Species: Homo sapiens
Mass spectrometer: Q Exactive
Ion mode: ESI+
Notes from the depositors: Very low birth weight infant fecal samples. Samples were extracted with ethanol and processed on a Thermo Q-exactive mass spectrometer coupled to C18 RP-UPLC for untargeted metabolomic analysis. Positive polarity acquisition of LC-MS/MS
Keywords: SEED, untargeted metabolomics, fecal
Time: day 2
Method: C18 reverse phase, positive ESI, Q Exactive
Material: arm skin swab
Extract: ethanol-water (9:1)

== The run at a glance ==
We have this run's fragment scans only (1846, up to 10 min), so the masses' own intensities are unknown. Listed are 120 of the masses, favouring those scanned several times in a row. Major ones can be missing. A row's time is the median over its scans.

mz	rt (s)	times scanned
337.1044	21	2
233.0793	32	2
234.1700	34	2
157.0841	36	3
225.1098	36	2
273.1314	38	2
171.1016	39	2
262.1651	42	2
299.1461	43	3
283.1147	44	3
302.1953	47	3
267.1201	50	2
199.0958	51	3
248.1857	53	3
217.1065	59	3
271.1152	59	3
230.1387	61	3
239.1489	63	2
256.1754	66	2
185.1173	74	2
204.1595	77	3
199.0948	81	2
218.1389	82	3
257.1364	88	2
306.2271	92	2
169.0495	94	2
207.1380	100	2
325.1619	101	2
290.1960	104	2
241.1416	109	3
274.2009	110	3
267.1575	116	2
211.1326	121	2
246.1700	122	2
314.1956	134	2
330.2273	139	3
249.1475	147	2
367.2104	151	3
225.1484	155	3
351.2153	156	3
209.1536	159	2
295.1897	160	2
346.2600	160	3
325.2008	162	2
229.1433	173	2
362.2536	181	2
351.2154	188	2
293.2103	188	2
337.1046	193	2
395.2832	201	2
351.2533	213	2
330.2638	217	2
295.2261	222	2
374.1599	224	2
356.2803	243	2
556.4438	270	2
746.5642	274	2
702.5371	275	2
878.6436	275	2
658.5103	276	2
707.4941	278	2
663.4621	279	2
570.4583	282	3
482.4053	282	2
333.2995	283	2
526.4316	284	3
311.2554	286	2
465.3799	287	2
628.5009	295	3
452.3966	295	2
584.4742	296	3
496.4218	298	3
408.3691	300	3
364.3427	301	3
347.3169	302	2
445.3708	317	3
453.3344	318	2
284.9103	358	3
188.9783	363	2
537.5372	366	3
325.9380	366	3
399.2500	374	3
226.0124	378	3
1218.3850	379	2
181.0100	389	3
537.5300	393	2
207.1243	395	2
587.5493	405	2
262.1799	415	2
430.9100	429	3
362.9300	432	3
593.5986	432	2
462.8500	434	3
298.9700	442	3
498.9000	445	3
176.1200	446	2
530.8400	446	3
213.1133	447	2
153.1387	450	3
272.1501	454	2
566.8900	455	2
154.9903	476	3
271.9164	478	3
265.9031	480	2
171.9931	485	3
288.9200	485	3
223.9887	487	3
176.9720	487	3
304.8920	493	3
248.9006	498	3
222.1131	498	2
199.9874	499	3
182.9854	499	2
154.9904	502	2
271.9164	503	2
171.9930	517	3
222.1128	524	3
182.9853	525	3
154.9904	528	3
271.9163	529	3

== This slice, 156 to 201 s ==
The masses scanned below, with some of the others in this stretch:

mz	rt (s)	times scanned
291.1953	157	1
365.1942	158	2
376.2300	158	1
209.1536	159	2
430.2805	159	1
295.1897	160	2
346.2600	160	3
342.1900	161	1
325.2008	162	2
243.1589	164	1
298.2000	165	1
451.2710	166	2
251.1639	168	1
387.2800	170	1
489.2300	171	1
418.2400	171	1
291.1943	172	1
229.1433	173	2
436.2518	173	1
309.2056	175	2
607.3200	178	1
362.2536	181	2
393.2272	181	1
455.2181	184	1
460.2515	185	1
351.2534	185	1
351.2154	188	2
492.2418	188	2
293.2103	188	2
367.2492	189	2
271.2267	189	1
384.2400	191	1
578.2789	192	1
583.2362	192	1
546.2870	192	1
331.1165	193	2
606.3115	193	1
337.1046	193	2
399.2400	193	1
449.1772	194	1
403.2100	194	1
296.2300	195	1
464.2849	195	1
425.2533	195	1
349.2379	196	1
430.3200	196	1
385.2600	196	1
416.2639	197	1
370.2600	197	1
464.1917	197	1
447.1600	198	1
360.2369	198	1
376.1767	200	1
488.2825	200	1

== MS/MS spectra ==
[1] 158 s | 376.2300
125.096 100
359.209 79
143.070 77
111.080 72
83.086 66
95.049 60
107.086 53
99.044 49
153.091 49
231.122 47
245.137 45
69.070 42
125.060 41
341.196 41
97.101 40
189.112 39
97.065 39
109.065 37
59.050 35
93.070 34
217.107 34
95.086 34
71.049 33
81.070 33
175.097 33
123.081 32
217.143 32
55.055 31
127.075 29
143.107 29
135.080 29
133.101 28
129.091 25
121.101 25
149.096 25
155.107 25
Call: Ion C18H34NO7+, likely [M+NH4]+ of C18H30O7; structure open. (p = 0.97).
Fragment ions:
- 359.209 C18H31O7+
- 341.196 C18H29O6+
- 245.137 C12H21O5+
- 231.122 C11H19O5+
- 217.143 C11H21O4+
- 217.107 C10H17O5+
- 189.112 C9H17O4+
- 175.097 C8H15O4+
- 155.107 C9H15O2+
- 153.091 C9H13O2+
- 149.096 C10H13O+
- 143.107 C8H15O2+
- 143.070 C7H11O3+
- 135.080 C9H11O+
- 133.101 C10H13+
- 129.091 C7H13O2+
- 127.075 C7H11O2+
- 125.096 C8H13O+
- 125.060 C7H9O2+
- 123.081 C8H11O+
- 121.101 C9H13+
- 111.080 C7H11O+
- 109.065 C7H9O+
- 107.086 C8H11+
- 99.044 C5H7O2+
- 97.101 C7H13+
- 97.065 C6H9O+
- 95.086 C7H11+
- 95.049 C6H7O+
- 93.070 C7H9+
- 83.086 C6H11+
- 81.070 C6H9+
- 71.049 C4H7O+
- 69.070 C5H9+
- 59.050 C3H7O+
- 55.055 C4H7+

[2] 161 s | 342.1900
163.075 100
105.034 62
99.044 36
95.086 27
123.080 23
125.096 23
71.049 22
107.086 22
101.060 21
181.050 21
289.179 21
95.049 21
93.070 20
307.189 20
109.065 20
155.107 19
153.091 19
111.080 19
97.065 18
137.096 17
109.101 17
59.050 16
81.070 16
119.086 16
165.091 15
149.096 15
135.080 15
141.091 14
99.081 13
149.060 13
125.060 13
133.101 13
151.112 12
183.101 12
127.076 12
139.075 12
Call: Best ion formula, uncertain: C17H28NO6+. (p = 0.61).
Fragment ions:
- 183.101 C10H15O3+
- 181.050 C9H9O4+
- 165.091 C10H13O2+
- 163.075 C10H11O2+
- 155.107 C9H15O2+
- 153.091 C9H13O2+
- 151.112 C10H15O+
- 149.096 C10H13O+
- 149.060 C9H9O2+
- 141.091 C8H13O2+
- 139.075 C8H11O2+
- 137.096 C9H13O+
- 135.080 C9H11O+
- 133.101 C10H13+
- 127.076 C7H11O2+
- 125.096 C8H13O+
- 125.060 C7H9O2+
- 123.080 C8H11O+
- 119.086 C9H11+
- 111.080 C7H11O+
- 109.101 C8H13+
- 109.065 C7H9O+
- 107.086 C8H11+
- 105.034 C7H5O+
- 101.060 C5H9O2+
- 99.081 C6H11O+
- 99.044 C5H7O2+
- 97.065 C6H9O+
- 95.086 C7H11+
- 95.049 C6H7O+
- 93.070 C7H9+
- 81.070 C6H9+
- 71.049 C4H7O+
- 59.050 C3H7O+

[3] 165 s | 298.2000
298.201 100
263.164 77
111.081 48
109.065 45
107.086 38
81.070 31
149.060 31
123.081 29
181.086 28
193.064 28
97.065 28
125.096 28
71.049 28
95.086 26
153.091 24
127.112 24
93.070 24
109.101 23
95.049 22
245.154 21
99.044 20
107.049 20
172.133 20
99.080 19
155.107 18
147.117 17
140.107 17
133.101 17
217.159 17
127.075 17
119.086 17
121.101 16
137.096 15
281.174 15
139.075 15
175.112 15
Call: The ion is C16H28NO4+. (p = 0.98).
Fragment ions:
- 298.201 precursor
- 281.174 C16H25O4+
- 263.164 C16H23O3+
- 245.154 C16H21O2+
- 217.159 C15H21O+
- 181.086 C10H13O3+
- 172.133 C9H18NO2+
- 155.107 C9H15O2+
- 153.091 C9H13O2+
- 149.060 C9H9O2+
- 147.117 C11H15+
- 139.075 C8H11O2+
- 137.096 C9H13O+
- 133.101 C10H13+
- 127.112 C8H15O+
- 127.075 C7H11O2+
- 125.096 C8H13O+
- 123.081 C8H11O+
- 121.101 C9H13+
- 119.086 C9H11+
- 111.081 C7H11O+
- 109.101 C8H13+
- 109.065 C7H9O+
- 107.086 C8H11+
- 107.049 C7H7O+
- 99.080 C6H11O+
- 99.044 C5H7O2+
- 97.065 C6H9O+
- 95.086 C7H11+
- 95.049 C6H7O+
- 93.070 C7H9+
- 81.070 C6H9+
- 71.049 C4H7O+

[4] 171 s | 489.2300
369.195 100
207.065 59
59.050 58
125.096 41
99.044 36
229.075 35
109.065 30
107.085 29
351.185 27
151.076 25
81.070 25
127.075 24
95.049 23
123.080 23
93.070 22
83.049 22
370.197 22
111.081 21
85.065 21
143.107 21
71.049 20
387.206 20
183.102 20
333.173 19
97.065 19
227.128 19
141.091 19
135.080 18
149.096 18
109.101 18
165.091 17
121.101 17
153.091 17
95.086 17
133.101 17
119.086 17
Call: Small ions: 133.101 C10H13+, 121.101 C9H13+, 119.086 C9H11+, 111.081 C7H11O+, 109.101 C8H13+, 107.085 C8H11+, 95.086 C7H11+, 95.049 C6H7O+, 93.070 C7H9+, 85.065 C5H9O+, 81.070 C6H9+, 71.049 C4H7O+, 59.050 C3H7O+.

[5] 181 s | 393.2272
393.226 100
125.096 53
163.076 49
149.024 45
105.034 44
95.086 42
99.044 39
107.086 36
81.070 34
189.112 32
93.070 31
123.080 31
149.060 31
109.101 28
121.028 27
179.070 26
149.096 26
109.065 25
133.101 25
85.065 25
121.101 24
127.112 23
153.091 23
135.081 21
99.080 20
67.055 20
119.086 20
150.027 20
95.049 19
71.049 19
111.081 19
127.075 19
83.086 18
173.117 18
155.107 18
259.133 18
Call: Ion C22H33O6+, likely [M+H]+ of C22H32O6; structure open. (p = 0.92).
Fragment ions:
- 393.226 precursor
- 259.133 C16H19O3+
- 189.112 C9H17O4+
- 179.070 C10H11O3+
- 173.117 C9H17O3+
- 163.076 C10H11O2+
- 155.107 C9H15O2+
- 153.091 C9H13O2+
- 149.096 C10H13O+
- 149.060 C9H9O2+
- 149.024 C8H5O3+
- 135.081 C9H11O+
- 133.101 C10H13+
- 127.112 C8H15O+
- 127.075 C7H11O2+
- 125.096 C8H13O+
- 123.080 C8H11O+
- 121.101 C9H13+
- 121.028 C7H5O2+
- 119.086 C9H11+
- 111.081 C7H11O+
- 109.101 C8H13+
- 109.065 C7H9O+
- 107.086 C8H11+
- 105.034 C7H5O+
- 99.080 C6H11O+
- 99.044 C5H7O2+
- 95.086 C7H11+
- 95.049 C6H7O+
- 93.070 C7H9+
- 85.065 C5H9O+
- 83.086 C6H11+
- 81.070 C6H9+
- 71.049 C4H7O+
- 67.055 C5H7+

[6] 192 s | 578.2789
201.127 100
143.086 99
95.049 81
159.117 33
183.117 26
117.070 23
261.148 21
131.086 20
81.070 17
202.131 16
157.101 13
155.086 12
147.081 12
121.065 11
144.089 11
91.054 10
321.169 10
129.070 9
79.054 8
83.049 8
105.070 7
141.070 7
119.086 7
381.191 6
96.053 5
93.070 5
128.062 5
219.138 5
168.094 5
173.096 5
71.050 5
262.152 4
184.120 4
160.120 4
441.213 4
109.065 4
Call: Ion C26H44NO13+, likely [M+NH4]+ of C26H40O13; structure open. (p = 0.88).
Fragment ions:
- 381.191 C20H29O7+
- 321.169 C18H25O5+
- 261.148 C16H21O3+
- 219.138 C14H19O2+
- 201.127 C14H17O+
- 183.117 C14H15+
- 173.096 C12H13O+
- 159.117 C12H15+
- 157.101 C12H13+
- 155.086 C12H11+
- 147.081 C10H11O+
- 143.086 C11H11+
- 141.070 C11H9+
- 131.086 C10H11+
- 129.070 C10H9+
- 121.065 C8H9O+
- 119.086 C9H11+
- 117.070 C9H9+
- 105.070 C8H9+
- 95.049 C6H7O+
- 93.070 C7H9+
- 91.054 C7H7+
- 83.049 C5H7O+
- 81.070 C6H9+
- 79.054 C6H7+
- 71.050 C4H7O+

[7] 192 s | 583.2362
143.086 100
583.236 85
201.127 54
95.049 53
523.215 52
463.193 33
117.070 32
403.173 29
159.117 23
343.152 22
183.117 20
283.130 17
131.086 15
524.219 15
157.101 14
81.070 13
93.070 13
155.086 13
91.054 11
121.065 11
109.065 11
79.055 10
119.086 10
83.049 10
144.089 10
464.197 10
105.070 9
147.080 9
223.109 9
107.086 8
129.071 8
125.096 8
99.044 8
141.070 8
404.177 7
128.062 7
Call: Appears at about the same time as scan 6, and the two masses fit one molecule, C26H40O13, as [M+NH4]+ there and [M+Na]+ here. The ion is then C26H40NaO13+.
Fragment ions:
- 583.236 precursor
- 523.215 C24H36NaO11+
- 463.193 C22H32NaO9+
- 403.173 C20H28NaO7+
- 343.152 C18H24NaO5+
- 283.130 C16H20NaO3+
- 223.109 C14H16NaO+
- 201.127 C14H17O+
- 183.117 C14H15+
- 159.117 C12H15+
- 157.101 C12H13+
- 155.086 C12H11+
- 147.080 C10H11O+
- 143.086 C11H11+
- 141.070 C11H9+
- 131.086 C10H11+
- 129.071 C10H9+
- 125.096 C8H13O+
- 121.065 C8H9O+
- 119.086 C9H11+
- 117.070 C9H9+
- 109.065 C7H9O+
- 107.086 C8H11+
- 105.070 C8H9+
- 99.044 C5H7O2+
- 95.049 C6H7O+
- 93.070 C7H9+
- 91.054 C7H7+
- 83.049 C5H7O+
- 81.070 C6H9+
- 79.055 C6H7+

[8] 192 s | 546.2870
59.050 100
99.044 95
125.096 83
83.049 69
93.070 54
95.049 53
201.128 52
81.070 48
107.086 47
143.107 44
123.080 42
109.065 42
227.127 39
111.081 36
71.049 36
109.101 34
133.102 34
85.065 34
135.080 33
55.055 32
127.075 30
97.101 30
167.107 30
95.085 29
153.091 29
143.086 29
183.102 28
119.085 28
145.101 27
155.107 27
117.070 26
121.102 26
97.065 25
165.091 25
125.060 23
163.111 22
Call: Formula candidates: C33H40NO6+ 0.13. Small ions: 145.101 C11H13+, 143.086 C11H11+, 133.102 C10H13+, 121.102 C9H13+, 119.085 C9H11+, 117.070 C9H9+, 111.081 C7H11O+, 109.101 C8H13+, 109.065 C7H9O+, 107.086 C8H11+, 97.101 C7H13+, 95.085 C7H11+, 93.070 C7H9+, 85.065 C5H9O+, 83.049 C5H7O+, 81.070 C6H9+, 71.049 C4H7O+, 59.050 C3H7O+, 55.055 C4H7+.

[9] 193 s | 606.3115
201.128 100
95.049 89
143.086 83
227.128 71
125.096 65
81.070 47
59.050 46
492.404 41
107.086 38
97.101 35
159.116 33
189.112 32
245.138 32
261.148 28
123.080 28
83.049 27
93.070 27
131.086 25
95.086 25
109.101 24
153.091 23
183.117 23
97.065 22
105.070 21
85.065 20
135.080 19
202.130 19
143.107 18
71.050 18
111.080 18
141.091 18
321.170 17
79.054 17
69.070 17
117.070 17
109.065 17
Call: Formula candidates: C28H48NO13+ 0.70. If right, neutral C28H44O13, [M+NH4]+. If C28H48NO13+: assigned ions: 321.170 C18H25O5+, 261.148 C16H21O3+, 245.138 C12H21O5+, 227.128 C12H19O4+, 201.128 C14H17O+, 189.112 C9H17O4+, 183.117 C14H15+, 159.116 C12H15+, 153.091 C9H13O2+, 143.107 C8H15O2+, 143.086 C11H11+, 141.091 C8H13O2+, 135.080 C9H11O+, 131.086 C10H11+, 125.096 C8H13O+, 123.080 C8H11O+, 117.070 C9H9+, 111.080 C7H11O+, 109.101 C8H13+, 109.065 C7H9O+, 107.086 C8H11+, 105.070 C8H9+, 97.101 C7H13+, 97.065 C6H9O+, 95.086 C7H11+, 95.049 C6H7O+, 93.070 C7H9+, 85.065 C5H9O+, 83.049 C5H7O+, 81.070 C6H9+, 79.054 C6H7+, 71.050 C4H7O+, 69.070 C5H9+, 59.050 C3H7O+.

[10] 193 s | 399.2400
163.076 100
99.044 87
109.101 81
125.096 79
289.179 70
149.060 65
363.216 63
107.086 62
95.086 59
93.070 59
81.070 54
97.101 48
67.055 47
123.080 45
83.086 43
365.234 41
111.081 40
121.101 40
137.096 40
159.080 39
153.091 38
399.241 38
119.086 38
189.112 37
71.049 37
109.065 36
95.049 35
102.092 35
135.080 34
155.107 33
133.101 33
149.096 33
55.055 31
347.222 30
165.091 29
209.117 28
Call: Best ion formula, uncertain: C21H35O7+. (p = 0.74).
Fragment ions:
- 399.241 precursor
- 363.216 C21H31O5+
- 289.179 C18H25O3+
- 209.117 C12H17O3+
- 189.112 C9H17O4+
- 165.091 C10H13O2+
- 163.076 C10H11O2+
- 159.080 C11H11O+
- 155.107 C9H15O2+
- 153.091 C9H13O2+
- 149.096 C10H13O+
- 149.060 C9H9O2+
- 137.096 C9H13O+
- 135.080 C9H11O+
- 133.101 C10H13+
- 125.096 C8H13O+
- 123.080 C8H11O+
- 121.101 C9H13+
- 119.086 C9H11+
- 111.081 C7H11O+
- 109.101 C8H13+
- 109.065 C7H9O+
- 107.086 C8H11+
- 99.044 C5H7O2+
- 97.101 C7H13+
- 95.086 C7H11+
- 95.049 C6H7O+
- 93.070 C7H9+
- 83.086 C6H11+
- 81.070 C6H9+
- 71.049 C4H7O+
- 67.055 C5H7+
- 55.055 C4H7+

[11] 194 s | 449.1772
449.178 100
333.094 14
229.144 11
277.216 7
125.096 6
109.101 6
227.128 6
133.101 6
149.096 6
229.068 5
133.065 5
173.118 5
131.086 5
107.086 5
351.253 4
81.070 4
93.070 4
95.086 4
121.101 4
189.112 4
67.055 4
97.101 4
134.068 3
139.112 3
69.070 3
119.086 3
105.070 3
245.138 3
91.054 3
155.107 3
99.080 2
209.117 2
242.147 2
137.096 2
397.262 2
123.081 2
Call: Ion C21H30NaO9+, likely [M+Na]+ of C21H30O9; structure open. Another ion of the same compound would help confirm this. (p = 0.70).
Fragment ions:
- 449.178 precursor
- 333.094 C15H18NaO7+
- 277.216 C18H29O2+
- 245.138 C12H21O5+
- 229.144 C12H21O4+
- 229.068 C8H14NaO6+
- 227.128 C12H19O4+
- 209.117 C12H17O3+
- 189.112 C9H17O4+
- 173.118 C9H17O3+
- 155.107 C9H15O2+
- 149.096 C10H13O+
- 139.112 C9H15O+
- 137.096 C9H13O+
- 133.101 C10H13+
- 133.065 C9H9O+
- 131.086 C10H11+
- 125.096 C8H13O+
- 123.081 C8H11O+
- 121.101 C9H13+
- 119.086 C9H11+
- 109.101 C8H13+
- 107.086 C8H11+
- 105.070 C8H9+
- 99.080 C6H11O+
- 97.101 C7H13+
- 95.086 C7H11+
- 93.070 C7H9+
- 91.054 C7H7+
- 81.070 C6H9+
- 69.070 C5H9+
- 67.055 C5H7+

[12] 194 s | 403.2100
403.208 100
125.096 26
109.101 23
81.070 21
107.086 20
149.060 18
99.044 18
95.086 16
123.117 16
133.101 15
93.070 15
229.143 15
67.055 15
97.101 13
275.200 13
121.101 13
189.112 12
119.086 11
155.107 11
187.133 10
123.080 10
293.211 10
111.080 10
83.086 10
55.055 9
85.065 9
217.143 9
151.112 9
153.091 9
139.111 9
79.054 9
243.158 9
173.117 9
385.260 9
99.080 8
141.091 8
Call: A weak lead: MG 18:5;O2, C21H32O6, [M+Na]+. Another ion of the same compound would help confirm this. (p = 0.67).
Fragment ions:
- 403.208 precursor
- 275.200 C18H27O2+
- 243.158 C13H23O4+
- 229.143 C12H21O4+
- 217.143 C11H21O4+
- 189.112 C9H17O4+
- 187.133 C10H19O3+
- 173.117 C9H17O3+
- 155.107 C9H15O2+
- 153.091 C9H13O2+
- 151.112 C10H15O+
- 149.060 C9H9O2+
- 141.091 C8H13O2+
- 139.111 C9H15O+
- 133.101 C10H13+
- 125.096 C8H13O+
- 123.117 C9H15+
- 123.080 C8H11O+
- 121.101 C9H13+
- 119.086 C9H11+
- 111.080 C7H11O+
- 109.101 C8H13+
- 107.086 C8H11+
- 99.080 C6H11O+
- 99.044 C5H7O2+
- 97.101 C7H13+
- 95.086 C7H11+
- 93.070 C7H9+
- 85.065 C5H9O+
- 83.086 C6H11+
- 81.070 C6H9+
- 79.054 C6H7+
- 67.055 C5H7+
- 55.055 C4H7+

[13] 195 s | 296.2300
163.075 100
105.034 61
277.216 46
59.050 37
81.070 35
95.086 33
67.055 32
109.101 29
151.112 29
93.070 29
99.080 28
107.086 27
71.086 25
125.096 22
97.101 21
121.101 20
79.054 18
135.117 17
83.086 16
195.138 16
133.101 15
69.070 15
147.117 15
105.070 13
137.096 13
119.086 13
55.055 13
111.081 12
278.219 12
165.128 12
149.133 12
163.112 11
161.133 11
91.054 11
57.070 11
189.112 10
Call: The ion is C18H31O3+. (p = 0.97) Class: Fatty Acyls. The selected precursor is its M+1 isotope peak.

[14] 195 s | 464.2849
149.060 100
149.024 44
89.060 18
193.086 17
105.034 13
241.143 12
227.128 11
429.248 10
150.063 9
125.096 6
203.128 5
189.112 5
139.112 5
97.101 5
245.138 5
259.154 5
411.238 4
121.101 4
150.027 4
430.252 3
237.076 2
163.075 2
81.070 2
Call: Best ion formula, uncertain: C22H42NO9+.
Fragment ions:
- 429.248 C22H37O8+
- 411.238 C22H35O7+
- 259.154 C13H23O5+
- 245.138 C12H21O5+
- 241.143 C13H21O4+
- 227.128 C12H19O4+
- 203.128 C10H19O4+
- 193.086 C11H13O3+
- 189.112 C9H17O4+
- 149.060 C9H9O2+
- 149.024 C8H5O3+
- 139.112 C9H15O+
- 125.096 C8H13O+
- 105.034 C7H5O+
- 97.101 C7H13+
- 89.060 C4H9O2+

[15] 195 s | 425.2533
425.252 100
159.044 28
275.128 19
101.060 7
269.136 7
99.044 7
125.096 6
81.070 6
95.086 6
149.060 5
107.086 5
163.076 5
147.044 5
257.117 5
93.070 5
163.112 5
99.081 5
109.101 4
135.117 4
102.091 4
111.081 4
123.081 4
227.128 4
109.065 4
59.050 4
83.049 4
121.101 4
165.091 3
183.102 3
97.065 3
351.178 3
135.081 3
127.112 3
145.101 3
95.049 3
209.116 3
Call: Ion C23H37O7+, likely [M+H]+ of C23H36O7; structure open. A better scan would help confirm this. (p = 0.72).
Fragment ions:
- 425.252 precursor
- 227.128 C12H19O4+
- 209.116 C12H17O3+
- 183.102 C10H15O3+
- 165.091 C10H13O2+
- 163.112 C11H15O+
- 163.076 C10H11O2+
- 159.044 C10H7O2+
- 149.060 C9H9O2+
- 147.044 C9H7O2+
- 145.101 C11H13+
- 135.117 C10H15+
- 135.081 C9H11O+
- 127.112 C8H15O+
- 125.096 C8H13O+
- 123.081 C8H11O+
- 121.101 C9H13+
- 111.081 C7H11O+
- 109.101 C8H13+
- 109.065 C7H9O+
- 107.086 C8H11+
- 101.060 C5H9O2+
- 99.081 C6H11O+
- 99.044 C5H7O2+
- 97.065 C6H9O+
- 95.086 C7H11+
- 95.049 C6H7O+
- 93.070 C7H9+
- 83.049 C5H7O+
- 81.070 C6H9+
- 59.050 C3H7O+

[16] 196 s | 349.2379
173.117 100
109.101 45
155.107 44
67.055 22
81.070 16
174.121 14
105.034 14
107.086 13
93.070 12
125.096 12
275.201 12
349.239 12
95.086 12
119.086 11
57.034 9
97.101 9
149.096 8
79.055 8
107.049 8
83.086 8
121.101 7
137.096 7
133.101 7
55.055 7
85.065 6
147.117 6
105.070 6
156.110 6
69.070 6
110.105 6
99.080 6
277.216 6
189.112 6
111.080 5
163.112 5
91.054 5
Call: The ion is C21H33O4+. A better scan would help confirm this. (p = 0.96).
Fragment ions:
- 349.239 precursor
- 277.216 C18H29O2+
- 275.201 C18H27O2+
- 189.112 C9H17O4+
- 173.117 C9H17O3+
- 163.112 C11H15O+
- 155.107 C9H15O2+
- 149.096 C10H13O+
- 147.117 C11H15+
- 137.096 C9H13O+
- 133.101 C10H13+
- 125.096 C8H13O+
- 121.101 C9H13+
- 119.086 C9H11+
- 111.080 C7H11O+
- 109.101 C8H13+
- 107.086 C8H11+
- 107.049 C7H7O+
- 105.070 C8H9+
- 105.034 C7H5O+
- 99.080 C6H11O+
- 97.101 C7H13+
- 95.086 C7H11+
- 93.070 C7H9+
- 91.054 C7H7+
- 85.065 C5H9O+
- 83.086 C6H11+
- 81.070 C6H9+
- 79.055 C6H7+
- 69.070 C5H9+
- 67.055 C5H7+
- 57.034 C3H5O+
- 55.055 C4H7+

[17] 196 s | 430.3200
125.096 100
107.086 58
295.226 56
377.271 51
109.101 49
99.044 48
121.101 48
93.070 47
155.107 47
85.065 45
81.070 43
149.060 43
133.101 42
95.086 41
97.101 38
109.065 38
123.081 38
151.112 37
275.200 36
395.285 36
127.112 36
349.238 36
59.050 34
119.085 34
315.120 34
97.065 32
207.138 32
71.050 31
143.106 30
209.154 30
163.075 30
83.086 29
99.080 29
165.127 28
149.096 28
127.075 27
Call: Small ions: 151.112 C10H15O+, 133.101 C10H13+, 121.101 C9H13+, 119.085 C9H11+, 109.101 C8H13+, 107.086 C8H11+, 97.101 C7H13+, 95.086 C7H11+, 93.070 C7H9+, 85.065 C5H9O+, 83.086 C6H11+, 81.070 C6H9+, 71.050 C4H7O+, 59.050 C3H7O+.

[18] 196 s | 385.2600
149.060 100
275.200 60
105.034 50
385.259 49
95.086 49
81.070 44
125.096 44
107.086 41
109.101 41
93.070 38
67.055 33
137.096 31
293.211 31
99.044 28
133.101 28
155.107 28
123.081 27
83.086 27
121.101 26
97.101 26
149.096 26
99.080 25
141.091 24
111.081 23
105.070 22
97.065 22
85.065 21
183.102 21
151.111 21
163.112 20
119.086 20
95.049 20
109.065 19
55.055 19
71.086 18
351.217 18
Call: Ion C21H37O6+, likely [M+H]+ of C21H36O6; structure open. (p = 0.78).
Fragment ions:
- 385.259 precursor
- 351.217 C20H31O5+
- 293.211 C18H29O3+
- 275.200 C18H27O2+
- 183.102 C10H15O3+
- 163.112 C11H15O+
- 155.107 C9H15O2+
- 151.111 C10H15O+
- 149.096 C10H13O+
- 149.060 C9H9O2+
- 141.091 C8H13O2+
- 137.096 C9H13O+
- 133.101 C10H13+
- 125.096 C8H13O+
- 123.081 C8H11O+
- 121.101 C9H13+
- 119.086 C9H11+
- 111.081 C7H11O+
- 109.101 C8H13+
- 109.065 C7H9O+
- 107.086 C8H11+
- 105.070 C8H9+
- 105.034 C7H5O+
- 99.080 C6H11O+
- 99.044 C5H7O2+
- 97.101 C7H13+
- 97.065 C6H9O+
- 95.086 C7H11+
- 95.049 C6H7O+
- 93.070 C7H9+
- 85.065 C5H9O+
- 83.086 C6H11+
- 81.070 C6H9+
- 71.086 C5H11+
- 67.055 C5H7+
- 55.055 C4H7+

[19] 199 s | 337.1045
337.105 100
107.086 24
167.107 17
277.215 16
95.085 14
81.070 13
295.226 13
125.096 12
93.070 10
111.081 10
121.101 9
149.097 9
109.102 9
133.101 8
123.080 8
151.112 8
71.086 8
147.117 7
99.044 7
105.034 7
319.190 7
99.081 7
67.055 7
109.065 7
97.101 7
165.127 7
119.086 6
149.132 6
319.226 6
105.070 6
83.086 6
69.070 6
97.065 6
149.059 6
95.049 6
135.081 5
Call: Best ion formula, uncertain: C18H18NaO5+. (p = 0.59).
Fragment ions:
- 337.105 precursor
- 167.107 C10H15O2+
- 151.112 C10H15O+
- 149.097 C10H13O+
- 149.059 C9H9O2+
- 147.117 C11H15+
- 135.081 C9H11O+
- 133.101 C10H13+
- 125.096 C8H13O+
- 123.080 C8H11O+
- 121.101 C9H13+
- 119.086 C9H11+
- 111.081 C7H11O+
- 109.102 C8H13+
- 109.065 C7H9O+
- 107.086 C8H11+
- 105.070 C8H9+
- 105.034 C7H5O+
- 99.081 C6H11O+
- 99.044 C5H7O2+
- 97.101 C7H13+
- 97.065 C6H9O+
- 95.085 C7H11+
- 95.049 C6H7O+
- 93.070 C7H9+
- 83.086 C6H11+
- 81.070 C6H9+
- 71.086 C5H11+
- 69.070 C5H9+
- 67.055 C5H7+

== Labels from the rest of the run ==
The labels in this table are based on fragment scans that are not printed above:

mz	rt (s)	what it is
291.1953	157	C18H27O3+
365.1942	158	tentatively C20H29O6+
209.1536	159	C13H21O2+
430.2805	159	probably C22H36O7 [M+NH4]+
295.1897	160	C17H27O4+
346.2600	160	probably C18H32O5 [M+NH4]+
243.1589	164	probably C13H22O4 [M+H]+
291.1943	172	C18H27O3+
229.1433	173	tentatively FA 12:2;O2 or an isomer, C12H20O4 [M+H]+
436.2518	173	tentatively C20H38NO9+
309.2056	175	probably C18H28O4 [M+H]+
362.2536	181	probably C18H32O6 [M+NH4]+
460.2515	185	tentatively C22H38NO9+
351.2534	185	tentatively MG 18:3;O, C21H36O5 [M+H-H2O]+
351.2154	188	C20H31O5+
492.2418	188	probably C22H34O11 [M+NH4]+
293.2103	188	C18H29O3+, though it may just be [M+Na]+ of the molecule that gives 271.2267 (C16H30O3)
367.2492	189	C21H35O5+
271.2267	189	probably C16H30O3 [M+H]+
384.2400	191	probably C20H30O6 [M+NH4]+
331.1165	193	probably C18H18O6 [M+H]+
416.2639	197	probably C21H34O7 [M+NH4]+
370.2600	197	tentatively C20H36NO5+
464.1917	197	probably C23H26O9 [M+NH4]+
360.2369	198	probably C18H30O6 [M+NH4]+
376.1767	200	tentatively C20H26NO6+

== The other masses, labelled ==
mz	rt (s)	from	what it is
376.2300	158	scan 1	probably C18H30O7 [M+NH4]+
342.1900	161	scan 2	tentatively C17H28NO6+
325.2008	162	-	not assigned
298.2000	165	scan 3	C16H28NO4+
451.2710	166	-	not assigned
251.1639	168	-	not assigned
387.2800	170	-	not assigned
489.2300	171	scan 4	not assigned
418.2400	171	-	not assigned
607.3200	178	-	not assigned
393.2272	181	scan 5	probably C22H32O6 [M+H]+
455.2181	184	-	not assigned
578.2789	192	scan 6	probably C26H40O13 [M+NH4]+
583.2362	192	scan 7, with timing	probably [M+Na]+ of the molecule that gives 578.2789 (C26H40O13)
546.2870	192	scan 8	not assigned
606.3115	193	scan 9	not assigned
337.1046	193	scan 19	tentatively C18H18NaO5+
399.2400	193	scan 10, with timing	probably [M+H]+ of the molecule that gives 416.2639 (C21H34O7)
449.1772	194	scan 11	probably C21H30O9 [M+Na]+
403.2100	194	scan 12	tentatively MG 18:5;O2, C21H32O6 [M+Na]+
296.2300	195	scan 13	perhaps an isotope peak of C18H31O3+
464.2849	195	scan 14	tentatively C22H42NO9+
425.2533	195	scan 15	probably C23H36O7 [M+H]+
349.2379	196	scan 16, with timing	probably [M+H-2H2O]+ of the molecule that gives 385.2600 (C21H36O6)
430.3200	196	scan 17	not assigned
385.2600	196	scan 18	probably C21H36O6 [M+H]+
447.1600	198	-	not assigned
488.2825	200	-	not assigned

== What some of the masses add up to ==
- At 192 s, 2 masses probably come from one molecule, C26H40O13: 578.2789 [M+NH4]+ and 583.2362 [M+Na]+.
- At 196 s, 2 masses probably come from one molecule, C21H36O6: 385.2600 [M+H]+ and 349.2379 [M+H-2H2O]+.
- At 197 s, 2 masses probably come from one molecule, C21H34O7: 416.2639 [M+NH4]+ and 399.2400 [M+H]+.